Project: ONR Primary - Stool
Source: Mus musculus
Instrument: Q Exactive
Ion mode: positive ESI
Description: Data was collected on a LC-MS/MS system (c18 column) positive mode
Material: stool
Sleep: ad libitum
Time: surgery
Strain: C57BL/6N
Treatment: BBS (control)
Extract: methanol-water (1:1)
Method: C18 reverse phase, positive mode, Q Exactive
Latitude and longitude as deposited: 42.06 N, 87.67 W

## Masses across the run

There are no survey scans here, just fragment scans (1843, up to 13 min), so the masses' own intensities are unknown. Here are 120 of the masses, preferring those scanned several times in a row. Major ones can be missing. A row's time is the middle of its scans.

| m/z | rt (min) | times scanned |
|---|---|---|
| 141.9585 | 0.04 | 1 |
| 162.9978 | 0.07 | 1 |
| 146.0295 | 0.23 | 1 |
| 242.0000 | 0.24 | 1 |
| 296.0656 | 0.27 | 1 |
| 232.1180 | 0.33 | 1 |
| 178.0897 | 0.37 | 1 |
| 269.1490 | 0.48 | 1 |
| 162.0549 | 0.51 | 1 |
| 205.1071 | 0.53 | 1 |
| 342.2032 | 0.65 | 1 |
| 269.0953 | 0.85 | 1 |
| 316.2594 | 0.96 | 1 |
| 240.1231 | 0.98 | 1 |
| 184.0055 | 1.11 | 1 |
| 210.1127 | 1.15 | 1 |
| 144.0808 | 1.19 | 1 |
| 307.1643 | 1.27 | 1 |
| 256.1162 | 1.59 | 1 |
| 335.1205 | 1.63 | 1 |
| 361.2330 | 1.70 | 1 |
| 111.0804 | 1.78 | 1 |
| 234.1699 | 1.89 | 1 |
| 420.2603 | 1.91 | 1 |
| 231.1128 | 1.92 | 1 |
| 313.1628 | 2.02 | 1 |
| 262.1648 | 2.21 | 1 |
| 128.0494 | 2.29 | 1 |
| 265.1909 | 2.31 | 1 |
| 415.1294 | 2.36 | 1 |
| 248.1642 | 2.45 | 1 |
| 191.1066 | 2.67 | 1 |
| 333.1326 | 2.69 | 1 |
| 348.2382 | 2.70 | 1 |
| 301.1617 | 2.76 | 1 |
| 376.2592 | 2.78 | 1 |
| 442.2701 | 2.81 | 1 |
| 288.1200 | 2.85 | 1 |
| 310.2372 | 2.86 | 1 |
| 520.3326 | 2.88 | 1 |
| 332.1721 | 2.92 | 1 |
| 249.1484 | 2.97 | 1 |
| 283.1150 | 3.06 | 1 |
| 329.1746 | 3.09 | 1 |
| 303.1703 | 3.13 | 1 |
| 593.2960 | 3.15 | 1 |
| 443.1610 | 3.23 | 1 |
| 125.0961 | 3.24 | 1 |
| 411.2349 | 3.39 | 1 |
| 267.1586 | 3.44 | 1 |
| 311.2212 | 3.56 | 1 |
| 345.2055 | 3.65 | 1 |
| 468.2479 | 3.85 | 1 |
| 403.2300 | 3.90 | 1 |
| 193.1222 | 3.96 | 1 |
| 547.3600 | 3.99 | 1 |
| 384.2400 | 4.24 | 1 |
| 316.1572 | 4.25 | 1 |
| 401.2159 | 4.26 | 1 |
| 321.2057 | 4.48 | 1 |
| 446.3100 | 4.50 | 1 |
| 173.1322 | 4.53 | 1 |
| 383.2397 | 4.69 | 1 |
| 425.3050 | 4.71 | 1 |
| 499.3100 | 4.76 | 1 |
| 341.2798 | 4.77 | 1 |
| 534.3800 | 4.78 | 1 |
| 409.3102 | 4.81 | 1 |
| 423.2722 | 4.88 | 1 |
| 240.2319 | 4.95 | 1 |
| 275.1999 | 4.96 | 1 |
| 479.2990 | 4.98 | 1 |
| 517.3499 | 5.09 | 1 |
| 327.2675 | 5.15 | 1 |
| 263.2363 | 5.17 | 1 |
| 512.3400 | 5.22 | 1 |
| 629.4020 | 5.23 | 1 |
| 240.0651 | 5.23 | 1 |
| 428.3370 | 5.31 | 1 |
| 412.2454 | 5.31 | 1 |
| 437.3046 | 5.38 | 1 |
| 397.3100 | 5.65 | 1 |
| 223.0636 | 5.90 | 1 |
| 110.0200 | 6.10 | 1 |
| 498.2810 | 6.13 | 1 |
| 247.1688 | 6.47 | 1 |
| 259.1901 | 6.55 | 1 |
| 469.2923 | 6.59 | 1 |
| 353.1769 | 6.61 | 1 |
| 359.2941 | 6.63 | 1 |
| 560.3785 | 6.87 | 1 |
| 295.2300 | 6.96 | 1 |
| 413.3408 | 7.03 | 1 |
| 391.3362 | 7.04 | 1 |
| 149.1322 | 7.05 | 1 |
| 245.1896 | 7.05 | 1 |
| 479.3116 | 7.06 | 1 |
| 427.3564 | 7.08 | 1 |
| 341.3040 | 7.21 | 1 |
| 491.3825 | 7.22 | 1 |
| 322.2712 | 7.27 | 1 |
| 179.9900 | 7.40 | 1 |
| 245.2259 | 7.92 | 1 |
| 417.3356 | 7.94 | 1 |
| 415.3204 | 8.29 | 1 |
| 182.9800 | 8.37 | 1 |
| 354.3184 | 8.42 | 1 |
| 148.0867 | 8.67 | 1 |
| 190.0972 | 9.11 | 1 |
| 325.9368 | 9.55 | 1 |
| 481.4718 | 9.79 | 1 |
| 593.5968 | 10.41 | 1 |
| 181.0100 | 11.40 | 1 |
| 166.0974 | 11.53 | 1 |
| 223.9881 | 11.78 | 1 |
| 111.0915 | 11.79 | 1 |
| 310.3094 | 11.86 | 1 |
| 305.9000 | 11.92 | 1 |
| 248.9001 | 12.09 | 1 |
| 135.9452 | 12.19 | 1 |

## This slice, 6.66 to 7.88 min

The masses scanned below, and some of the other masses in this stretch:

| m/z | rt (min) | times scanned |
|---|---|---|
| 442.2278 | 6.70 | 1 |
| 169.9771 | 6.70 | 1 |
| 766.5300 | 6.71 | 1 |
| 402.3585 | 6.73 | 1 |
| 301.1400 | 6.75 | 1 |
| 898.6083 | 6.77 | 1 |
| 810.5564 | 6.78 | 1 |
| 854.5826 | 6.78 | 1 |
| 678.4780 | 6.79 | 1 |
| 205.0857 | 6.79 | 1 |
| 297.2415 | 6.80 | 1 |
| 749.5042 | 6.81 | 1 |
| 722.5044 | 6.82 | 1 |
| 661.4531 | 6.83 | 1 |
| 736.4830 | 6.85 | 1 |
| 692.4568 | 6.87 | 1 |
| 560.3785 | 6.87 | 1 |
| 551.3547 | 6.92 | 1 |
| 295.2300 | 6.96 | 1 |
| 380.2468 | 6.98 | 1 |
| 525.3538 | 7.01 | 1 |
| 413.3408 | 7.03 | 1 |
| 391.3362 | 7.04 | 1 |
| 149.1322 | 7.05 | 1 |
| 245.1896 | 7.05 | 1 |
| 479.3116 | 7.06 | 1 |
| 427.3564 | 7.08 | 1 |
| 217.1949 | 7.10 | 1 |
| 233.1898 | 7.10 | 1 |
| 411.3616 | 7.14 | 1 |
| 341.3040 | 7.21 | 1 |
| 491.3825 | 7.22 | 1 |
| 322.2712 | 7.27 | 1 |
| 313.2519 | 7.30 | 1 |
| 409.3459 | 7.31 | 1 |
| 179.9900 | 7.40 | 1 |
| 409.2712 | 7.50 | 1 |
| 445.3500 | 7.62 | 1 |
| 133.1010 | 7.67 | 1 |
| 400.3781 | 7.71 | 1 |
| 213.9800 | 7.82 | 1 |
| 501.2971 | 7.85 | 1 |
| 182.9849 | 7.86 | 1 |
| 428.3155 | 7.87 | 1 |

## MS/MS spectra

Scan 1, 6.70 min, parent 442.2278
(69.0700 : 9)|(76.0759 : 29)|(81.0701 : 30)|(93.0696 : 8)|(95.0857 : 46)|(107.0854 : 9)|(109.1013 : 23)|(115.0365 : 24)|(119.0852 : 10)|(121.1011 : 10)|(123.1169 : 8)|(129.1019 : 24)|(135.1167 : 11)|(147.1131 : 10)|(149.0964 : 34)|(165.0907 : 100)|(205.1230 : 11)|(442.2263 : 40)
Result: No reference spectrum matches. Formula: undetermined. Fragments with one fitting formula: 149.0964 C10H13O+, 147.1131 C6H15N2O2+, 135.1167 C10H15+, 123.1169 C9H15+, 121.1011 C9H13+, 119.0852 C9H11+, 109.1013 C8H13+, 107.0854 C8H11+, 95.0857 C7H11+, 93.0696 C7H9+, 81.0701 C6H9+, 76.0759 C3H10NO+, 69.0700 C5H9+.

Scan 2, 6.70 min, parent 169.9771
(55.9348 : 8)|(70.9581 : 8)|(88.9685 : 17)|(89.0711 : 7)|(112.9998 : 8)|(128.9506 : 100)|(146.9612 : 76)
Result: Likely inorganic or metal-containing ion.

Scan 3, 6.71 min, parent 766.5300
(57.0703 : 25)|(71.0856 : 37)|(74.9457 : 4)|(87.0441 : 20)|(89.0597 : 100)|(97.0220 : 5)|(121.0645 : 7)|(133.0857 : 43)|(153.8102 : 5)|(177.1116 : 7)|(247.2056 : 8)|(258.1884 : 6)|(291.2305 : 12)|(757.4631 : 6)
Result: [M+NH4]+ of C39H72O13; a weak lead is CCCCCCCCCc1ccc(OCCOCCOCCOCCOCCOCCOCCOCCOCCOCCOCCOCCO)cc1 or something close to it. Likely class: Phenol ethers.
Assigned peaks:
  57.0703: C4H9+
  71.0856: C5H11+
  87.0441: C4H7O2+
  89.0597: C4H9O2+
  121.0645: C8H9O+
  133.0857: C6H13O3+
  177.1116: C8H17O4+
  247.2056: C17H27O+
  291.2305: C19H31O2+
Structure candidates for C39H72O13 [M+NH4]+, most likely first:
  CCCCCCCCCc1ccc(OCCOCCOCCOCCOCCOCCOCCOCCOCCOCCOCCOCCO)cc1 (0.34)
  CCCCCCC(C)(C)c1ccc(OCCOCCOCCOCCOCCOCCOCCOCCOCCOCCOCCOCCO)cc1 (0.10)
  CCC(C)CCC(CC)c1ccc(OCCOCCOCCOCCOCCOCCOCCOCCOCCOCCOCCOCCO)cc1 (0.06)
  CCCCC(CCCC)c1ccc(OCCOCCOCCOCCOCCOCCOCCOCCOCCOCCOCCOCCO)cc1 (0.03)
  not listed (0.47)

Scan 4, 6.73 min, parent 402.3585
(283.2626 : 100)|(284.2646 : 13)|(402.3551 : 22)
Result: [M]+ of C23H48NO4; a weak lead is 2-hexadecanoyloxyethyl-bis(2-hydroxyethyl)-methylazanium, CCCCCCCCCCCCCCCC(=O)OCC[N+](C)(CCO)CCO or something close to it.
Assigned peaks:
  283.2626: C18H35O2+
  402.3551: C23H48NO4+ (precursor)

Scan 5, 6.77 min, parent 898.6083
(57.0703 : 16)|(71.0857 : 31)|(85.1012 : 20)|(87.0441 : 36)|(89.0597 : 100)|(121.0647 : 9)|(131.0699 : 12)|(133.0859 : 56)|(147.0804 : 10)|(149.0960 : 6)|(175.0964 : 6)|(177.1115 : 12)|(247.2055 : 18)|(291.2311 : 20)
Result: [M+NH4]+ of C45H84O16; a weak lead is CCCCCCCCCc1ccc(OCCOCCOCCOCCOCCOCCOCCOCCOCCOCCOCCOCCOCCOCCOCCO)cc1 or something close to it.
Assigned peaks:
  57.0703: C4H9+
  71.0857: C5H11+
  85.1012: C6H13+
  87.0441: C4H7O2+
  89.0597: C4H9O2+
  121.0647: C8H9O+
  131.0699: C6H11O3+
  133.0859: C6H13O3+
  147.0804: C10H11O+
  149.0960: C10H13O+
  175.0964: C8H15O4+
  177.1115: C8H17O4+
  247.2055: C17H27O+
  291.2311: C19H31O2+
Structure candidates for C45H84O16 [M+NH4]+, most likely first:
  CCCCCCCCCc1ccc(OCCOCCOCCOCCOCCOCCOCCOCCOCCOCCOCCOCCOCCOCCOCCO)cc1 (0.39)
  CCC(C)CCC(CC)c1ccc(OCCOCCOCCOCCOCCOCCOCCOCCOCCOCCOCCOCCOCCOCCOCCO)cc1 (0.04)
  not listed (0.57)

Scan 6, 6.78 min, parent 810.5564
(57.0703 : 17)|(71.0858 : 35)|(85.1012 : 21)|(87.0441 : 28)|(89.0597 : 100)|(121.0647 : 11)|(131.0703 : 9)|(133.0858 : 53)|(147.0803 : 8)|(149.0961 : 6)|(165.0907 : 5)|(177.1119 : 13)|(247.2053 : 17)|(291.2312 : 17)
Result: [M+NH4]+ of C41H76O14; a weak lead is CCCCCCCCCc1ccc(OCCOCCOCCOCCOCCOCCOCCOCCOCCOCCOCCOCCOCCO)cc1 or something close to it.
Assigned peaks:
  57.0703: C4H9+
  71.0858: C5H11+
  85.1012: C6H13+
  87.0441: C4H7O2+
  89.0597: C4H9O2+
  121.0647: C8H9O+
  131.0703: C6H11O3+
  133.0858: C6H13O3+
  147.0803: C10H11O+
  149.0961: C10H13O+
  165.0907: C10H13O2+
  177.1119: C8H17O4+
  247.2053: C17H27O+
  291.2312: C19H31O2+
Structure candidates for C41H76O14 [M+NH4]+, most likely first:
  CCCCCCCCCc1ccc(OCCOCCOCCOCCOCCOCCOCCOCCOCCOCCOCCOCCOCCO)cc1 (0.23)
  CCCCCCC(C)(C)c1ccc(OCCOCCOCCOCCOCCOCCOCCOCCOCCOCCOCCOCCOCCO)cc1 (0.05)
  CCC(C)CCC(CC)c1ccc(OCCOCCOCCOCCOCCOCCOCCOCCOCCOCCOCCOCCOCCO)cc1 (0.05)
  CCCCCC(C)(CC)c1ccc(OCCOCCOCCOCCOCCOCCOCCOCCOCCOCCOCCOCCOCCO)cc1 (0.03)
  not listed (0.64)

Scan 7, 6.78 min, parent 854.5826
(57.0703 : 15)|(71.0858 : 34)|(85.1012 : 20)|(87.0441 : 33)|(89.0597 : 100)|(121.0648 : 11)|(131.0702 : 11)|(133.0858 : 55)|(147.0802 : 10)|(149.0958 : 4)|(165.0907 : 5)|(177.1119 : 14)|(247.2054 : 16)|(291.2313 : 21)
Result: [M+NH4]+ of C43H80O15; a weak lead is CCCCCCCCCc1ccc(OCCOCCOCCOCCOCCOCCOCCOCCOCCOCCOCCOCCOCCOCCO)cc1 or something close to it. Likely class: Phenol ethers.
Assigned peaks:
  57.0703: C4H9+
  71.0858: C5H11+
  85.1012: C6H13+
  87.0441: C4H7O2+
  89.0597: C4H9O2+
  121.0648: C8H9O+
  131.0702: C6H11O3+
  133.0858: C6H13O3+
  147.0802: C10H11O+
  149.0958: C10H13O+
  165.0907: C10H13O2+
  177.1119: C8H17O4+
  247.2054: C17H27O+
  291.2313: C19H31O2+
Structure candidates for C43H80O15 [M+NH4]+, most likely first:
  CCCCCCCCCc1ccc(OCCOCCOCCOCCOCCOCCOCCOCCOCCOCCOCCOCCOCCOCCO)cc1 (0.33)
  CCC(C)CCC(CC)c1ccc(OCCOCCOCCOCCOCCOCCOCCOCCOCCOCCOCCOCCOCCOCCO)cc1 (0.06)
  CCCCCCC(C)(C)c1ccc(OCCOCCOCCOCCOCCOCCOCCOCCOCCOCCOCCOCCOCCOCCO)cc1 (0.04)
  not listed (0.57)

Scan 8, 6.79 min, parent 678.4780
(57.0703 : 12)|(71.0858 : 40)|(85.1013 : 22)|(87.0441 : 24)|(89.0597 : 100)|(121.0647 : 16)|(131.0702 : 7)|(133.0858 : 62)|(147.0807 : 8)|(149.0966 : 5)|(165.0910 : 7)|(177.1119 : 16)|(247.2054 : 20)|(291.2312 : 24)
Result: C35H68NO11+; most likely C35H64O11 as [M+NH4]+. No structure assigned. Likely class: Phenol ethers.
Assigned peaks:
  57.0703: C4H9+
  71.0858: C5H11+
  85.1013: C6H13+
  87.0441: C4H7O2+
  89.0597: C4H9O2+
  121.0647: C8H9O+
  131.0702: C6H11O3+
  133.0858: C6H13O3+
  147.0807: C10H11O+
  149.0966: C10H13O+
  165.0910: C10H13O2+
  177.1119: C8H17O4+
  247.2054: C17H27O+
  291.2312: C19H31O2+
Structure candidates for C35H64O11 [M+NH4]+, most likely first:
  CCCCCCCCCc1ccc(OCCOCCOCCOCCOCCOCCOCCOCCOCCOCCO)cc1 (0.29)
  CCCCCCC(C)(C)c1ccc(OCCOCCOCCOCCOCCOCCOCCOCCOCCOCCO)cc1 (0.14)
  CC(C)C(C)CC(C)(C)c1ccc(OCCOCCOCCOCCOCCOCCOCCOCCOCCOCCO)cc1 (0.06)
  CC(C)CCCCCCc1ccc(OCCOCCOCCOCCOCCOCCOCCOCCOCCOCCO)cc1 (0.03)
  not listed (0.48)

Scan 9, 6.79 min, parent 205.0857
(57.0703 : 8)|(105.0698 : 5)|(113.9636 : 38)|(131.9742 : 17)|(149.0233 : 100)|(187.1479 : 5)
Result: Likely Monobutyl phthalate, CCCCOC(=O)c1ccccc1C(=O)O (C12H14O4, [M+H-H2O]+). Likely class: Benzene and substituted derivatives.
Assigned peaks:
  57.0703: C4H9+ (piece *CCCC)
  105.0698: C8H9+
  149.0233: C8H5O3+ (piece *C(=O)c1ccccc1C(=O)O)
Structure candidates for C12H14O4 [M+H-H2O]+, most likely first:
  Monobutyl phthalate, CCCCOC(=O)c1ccccc1C(=O)O (0.74)
  not listed (0.26)

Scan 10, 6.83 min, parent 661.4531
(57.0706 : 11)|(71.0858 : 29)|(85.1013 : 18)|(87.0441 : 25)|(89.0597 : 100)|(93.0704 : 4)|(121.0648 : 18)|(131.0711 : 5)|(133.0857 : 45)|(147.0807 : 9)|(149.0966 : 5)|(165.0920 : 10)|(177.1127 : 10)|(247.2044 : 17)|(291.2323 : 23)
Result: Appears at about the same time as scan 8, and the two masses fit one molecule, C35H64O11, as [M+NH4]+ there and [M+H]+ here. [M+H]+ of C35H64O11; a weak lead is CCCCCCCCCc1ccc(OCCOCCOCCOCCOCCOCCOCCOCCOCCOCCO)cc1 or something close to it. Likely class: Phenol ethers.
Assigned peaks:
  57.0706: C4H9+
  71.0858: C5H11+
  85.1013: C6H13+
  87.0441: C4H7O2+
  89.0597: C4H9O2+
  93.0704: C7H9+
  121.0648: C8H9O+
  131.0711: C6H11O3+
  133.0857: C6H13O3+
  147.0807: C10H11O+
  149.0966: C10H13O+
  177.1127: C8H17O4+
  247.2044: C17H27O+
  291.2323: C19H31O2+
Structure candidates for C35H64O11 [M+H]+, most likely first:
  CCCCCCCCCc1ccc(OCCOCCOCCOCCOCCOCCOCCOCCOCCOCCO)cc1 (0.33)
  CC(C)CC(C)CC(C)c1ccc(OCCOCCOCCOCCOCCOCCOCCOCCOCCOCCO)cc1 (0.08)
  CC(C)C(C)CC(C)(C)c1ccc(OCCOCCOCCOCCOCCOCCOCCOCCOCCOCCO)cc1 (0.06)
  CCCCCCC(C)(C)c1ccc(OCCOCCOCCOCCOCCOCCOCCOCCOCCOCCO)cc1 (0.04)
  CCCCCCCCCc1ccccc1OCCOCCOCCOCCOCCOCCOCCOCCOCCOCCO (0.03)
  not listed (0.46)

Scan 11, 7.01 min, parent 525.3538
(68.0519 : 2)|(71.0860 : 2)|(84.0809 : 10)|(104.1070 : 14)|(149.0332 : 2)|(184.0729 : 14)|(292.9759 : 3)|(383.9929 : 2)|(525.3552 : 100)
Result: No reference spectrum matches. Formula: undetermined. Fragments with one fitting formula: 104.1070 C5H14NO+, 84.0809 C5H10N+, 71.0860 C5H11+. Often a marker: 104.1070 (choline), 84.0809 (lysine or pipecolate immonium); isomers are possible.

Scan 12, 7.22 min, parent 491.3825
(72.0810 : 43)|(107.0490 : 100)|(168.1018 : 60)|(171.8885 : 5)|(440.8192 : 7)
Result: Best ion formula, uncertain: C29H51N2O4+. This ion alone may not settle the call.
Assigned peaks:
  72.0810: C4H10N+
  107.0490: C7H7O+
  168.1018: C9H14NO2+

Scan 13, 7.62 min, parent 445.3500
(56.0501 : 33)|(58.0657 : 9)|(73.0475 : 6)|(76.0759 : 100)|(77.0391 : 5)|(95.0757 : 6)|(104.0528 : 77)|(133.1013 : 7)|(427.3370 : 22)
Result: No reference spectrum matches. Formula: undetermined. Fragments with one fitting formula: 133.1013 C10H13+, 77.0391 C6H5+, 76.0759 C3H10NO+, 58.0657 C3H8N+, 56.0501 C3H6N+.

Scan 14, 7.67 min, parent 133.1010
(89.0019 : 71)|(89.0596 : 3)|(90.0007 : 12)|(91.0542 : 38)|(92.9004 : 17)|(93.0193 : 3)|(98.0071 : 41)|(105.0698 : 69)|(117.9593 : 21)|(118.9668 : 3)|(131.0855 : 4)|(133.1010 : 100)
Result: Composition C10H13+; not identified further.

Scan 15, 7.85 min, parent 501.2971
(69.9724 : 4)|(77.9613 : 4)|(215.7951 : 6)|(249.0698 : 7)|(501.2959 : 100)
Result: Best ion formula, uncertain: C29H37N6O2+.

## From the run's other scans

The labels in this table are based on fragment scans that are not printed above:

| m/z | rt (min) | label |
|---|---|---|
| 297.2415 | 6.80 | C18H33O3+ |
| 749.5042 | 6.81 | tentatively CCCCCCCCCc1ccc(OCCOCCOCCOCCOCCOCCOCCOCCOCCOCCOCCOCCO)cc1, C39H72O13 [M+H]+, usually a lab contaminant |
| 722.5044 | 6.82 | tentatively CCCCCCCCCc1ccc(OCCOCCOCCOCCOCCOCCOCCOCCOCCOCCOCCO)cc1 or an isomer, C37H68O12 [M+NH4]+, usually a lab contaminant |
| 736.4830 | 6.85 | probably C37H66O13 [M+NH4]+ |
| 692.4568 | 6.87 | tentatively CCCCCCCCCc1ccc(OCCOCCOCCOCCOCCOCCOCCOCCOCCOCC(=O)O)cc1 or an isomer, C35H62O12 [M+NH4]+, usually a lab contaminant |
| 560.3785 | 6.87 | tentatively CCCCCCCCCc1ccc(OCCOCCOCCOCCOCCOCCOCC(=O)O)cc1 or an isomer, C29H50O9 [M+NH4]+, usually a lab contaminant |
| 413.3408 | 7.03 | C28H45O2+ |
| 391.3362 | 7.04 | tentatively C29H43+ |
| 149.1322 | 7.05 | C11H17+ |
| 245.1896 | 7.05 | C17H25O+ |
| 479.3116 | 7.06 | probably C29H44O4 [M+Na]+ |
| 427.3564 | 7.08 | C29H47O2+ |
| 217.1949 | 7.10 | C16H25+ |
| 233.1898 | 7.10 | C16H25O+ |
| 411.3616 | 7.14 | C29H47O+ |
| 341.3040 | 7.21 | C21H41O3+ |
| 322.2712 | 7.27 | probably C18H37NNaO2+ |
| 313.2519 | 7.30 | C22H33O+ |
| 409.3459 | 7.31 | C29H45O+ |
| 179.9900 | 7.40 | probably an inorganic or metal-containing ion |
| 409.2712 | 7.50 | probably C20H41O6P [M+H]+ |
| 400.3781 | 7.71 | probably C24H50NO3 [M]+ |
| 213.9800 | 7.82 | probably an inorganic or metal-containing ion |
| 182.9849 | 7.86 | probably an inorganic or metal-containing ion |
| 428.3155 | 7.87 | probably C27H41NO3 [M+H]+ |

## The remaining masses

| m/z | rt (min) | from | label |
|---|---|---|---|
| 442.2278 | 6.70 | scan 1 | no label |
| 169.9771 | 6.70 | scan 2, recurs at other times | probably an inorganic or metal-containing ion (perhaps background, or a peak's tail) |
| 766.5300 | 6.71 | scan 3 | tentatively CCCCCCCCCc1ccc(OCCOCCOCCOCCOCCOCCOCCOCCOCCOCCOCCOCCO)cc1 or an isomer, C39H72O13 [M+NH4]+, usually a lab contaminant |
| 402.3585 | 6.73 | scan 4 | tentatively 2-hexadecanoyloxyethyl-bis(2-hydroxyethyl)-methylazanium or an isomer, C23H48NO4 [M]+, usually a lab contaminant |
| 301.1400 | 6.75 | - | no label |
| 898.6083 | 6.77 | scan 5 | tentatively CCCCCCCCCc1ccc(OCCOCCOCCOCCOCCOCCOCCOCCOCCOCCOCCOCCOCCOCCOCCO)cc1 or an isomer, C45H84O16 [M+NH4]+, usually a lab contaminant |
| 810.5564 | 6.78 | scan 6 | tentatively CCCCCCCCCc1ccc(OCCOCCOCCOCCOCCOCCOCCOCCOCCOCCOCCOCCOCCO)cc1 or an isomer, C41H76O14 [M+NH4]+, usually a lab contaminant |
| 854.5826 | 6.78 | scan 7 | tentatively CCCCCCCCCc1ccc(OCCOCCOCCOCCOCCOCCOCCOCCOCCOCCOCCOCCOCCOCCO)cc1 or an isomer, C43H80O15 [M+NH4]+, usually a lab contaminant |
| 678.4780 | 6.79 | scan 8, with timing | probably [M+NH4]+ of the molecule that gives 661.4531 (C35H64O11), usually a lab contaminant |
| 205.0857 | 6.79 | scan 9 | likely Monobutyl phthalate, C12H14O4 [M+H-H2O]+, usually a lab contaminant |
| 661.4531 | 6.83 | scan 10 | tentatively CCCCCCCCCc1ccc(OCCOCCOCCOCCOCCOCCOCCOCCOCCOCCO)cc1 or an isomer, C35H64O11 [M+H]+, usually a lab contaminant |
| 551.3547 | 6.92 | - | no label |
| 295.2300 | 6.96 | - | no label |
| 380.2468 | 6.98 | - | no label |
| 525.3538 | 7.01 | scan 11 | no label |
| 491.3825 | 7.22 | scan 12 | tentatively C29H51N2O4+ |
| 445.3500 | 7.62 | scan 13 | no label |
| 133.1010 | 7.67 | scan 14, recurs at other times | probably C10H13+ (perhaps background, or a peak's tail) |
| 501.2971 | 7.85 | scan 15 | tentatively C29H37N6O2+ |

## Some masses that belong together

- At 6.83 min, 2 masses probably come from one molecule, tentatively CCCCCCCCCc1ccc(OCCOCCOCCOCCOCCOCCOCCOCCOCCOCCO)cc1 or an isomer (C35H64O11), usually a lab contaminant: 661.4531 [M+H]+ and 678.4780 [M+NH4]+.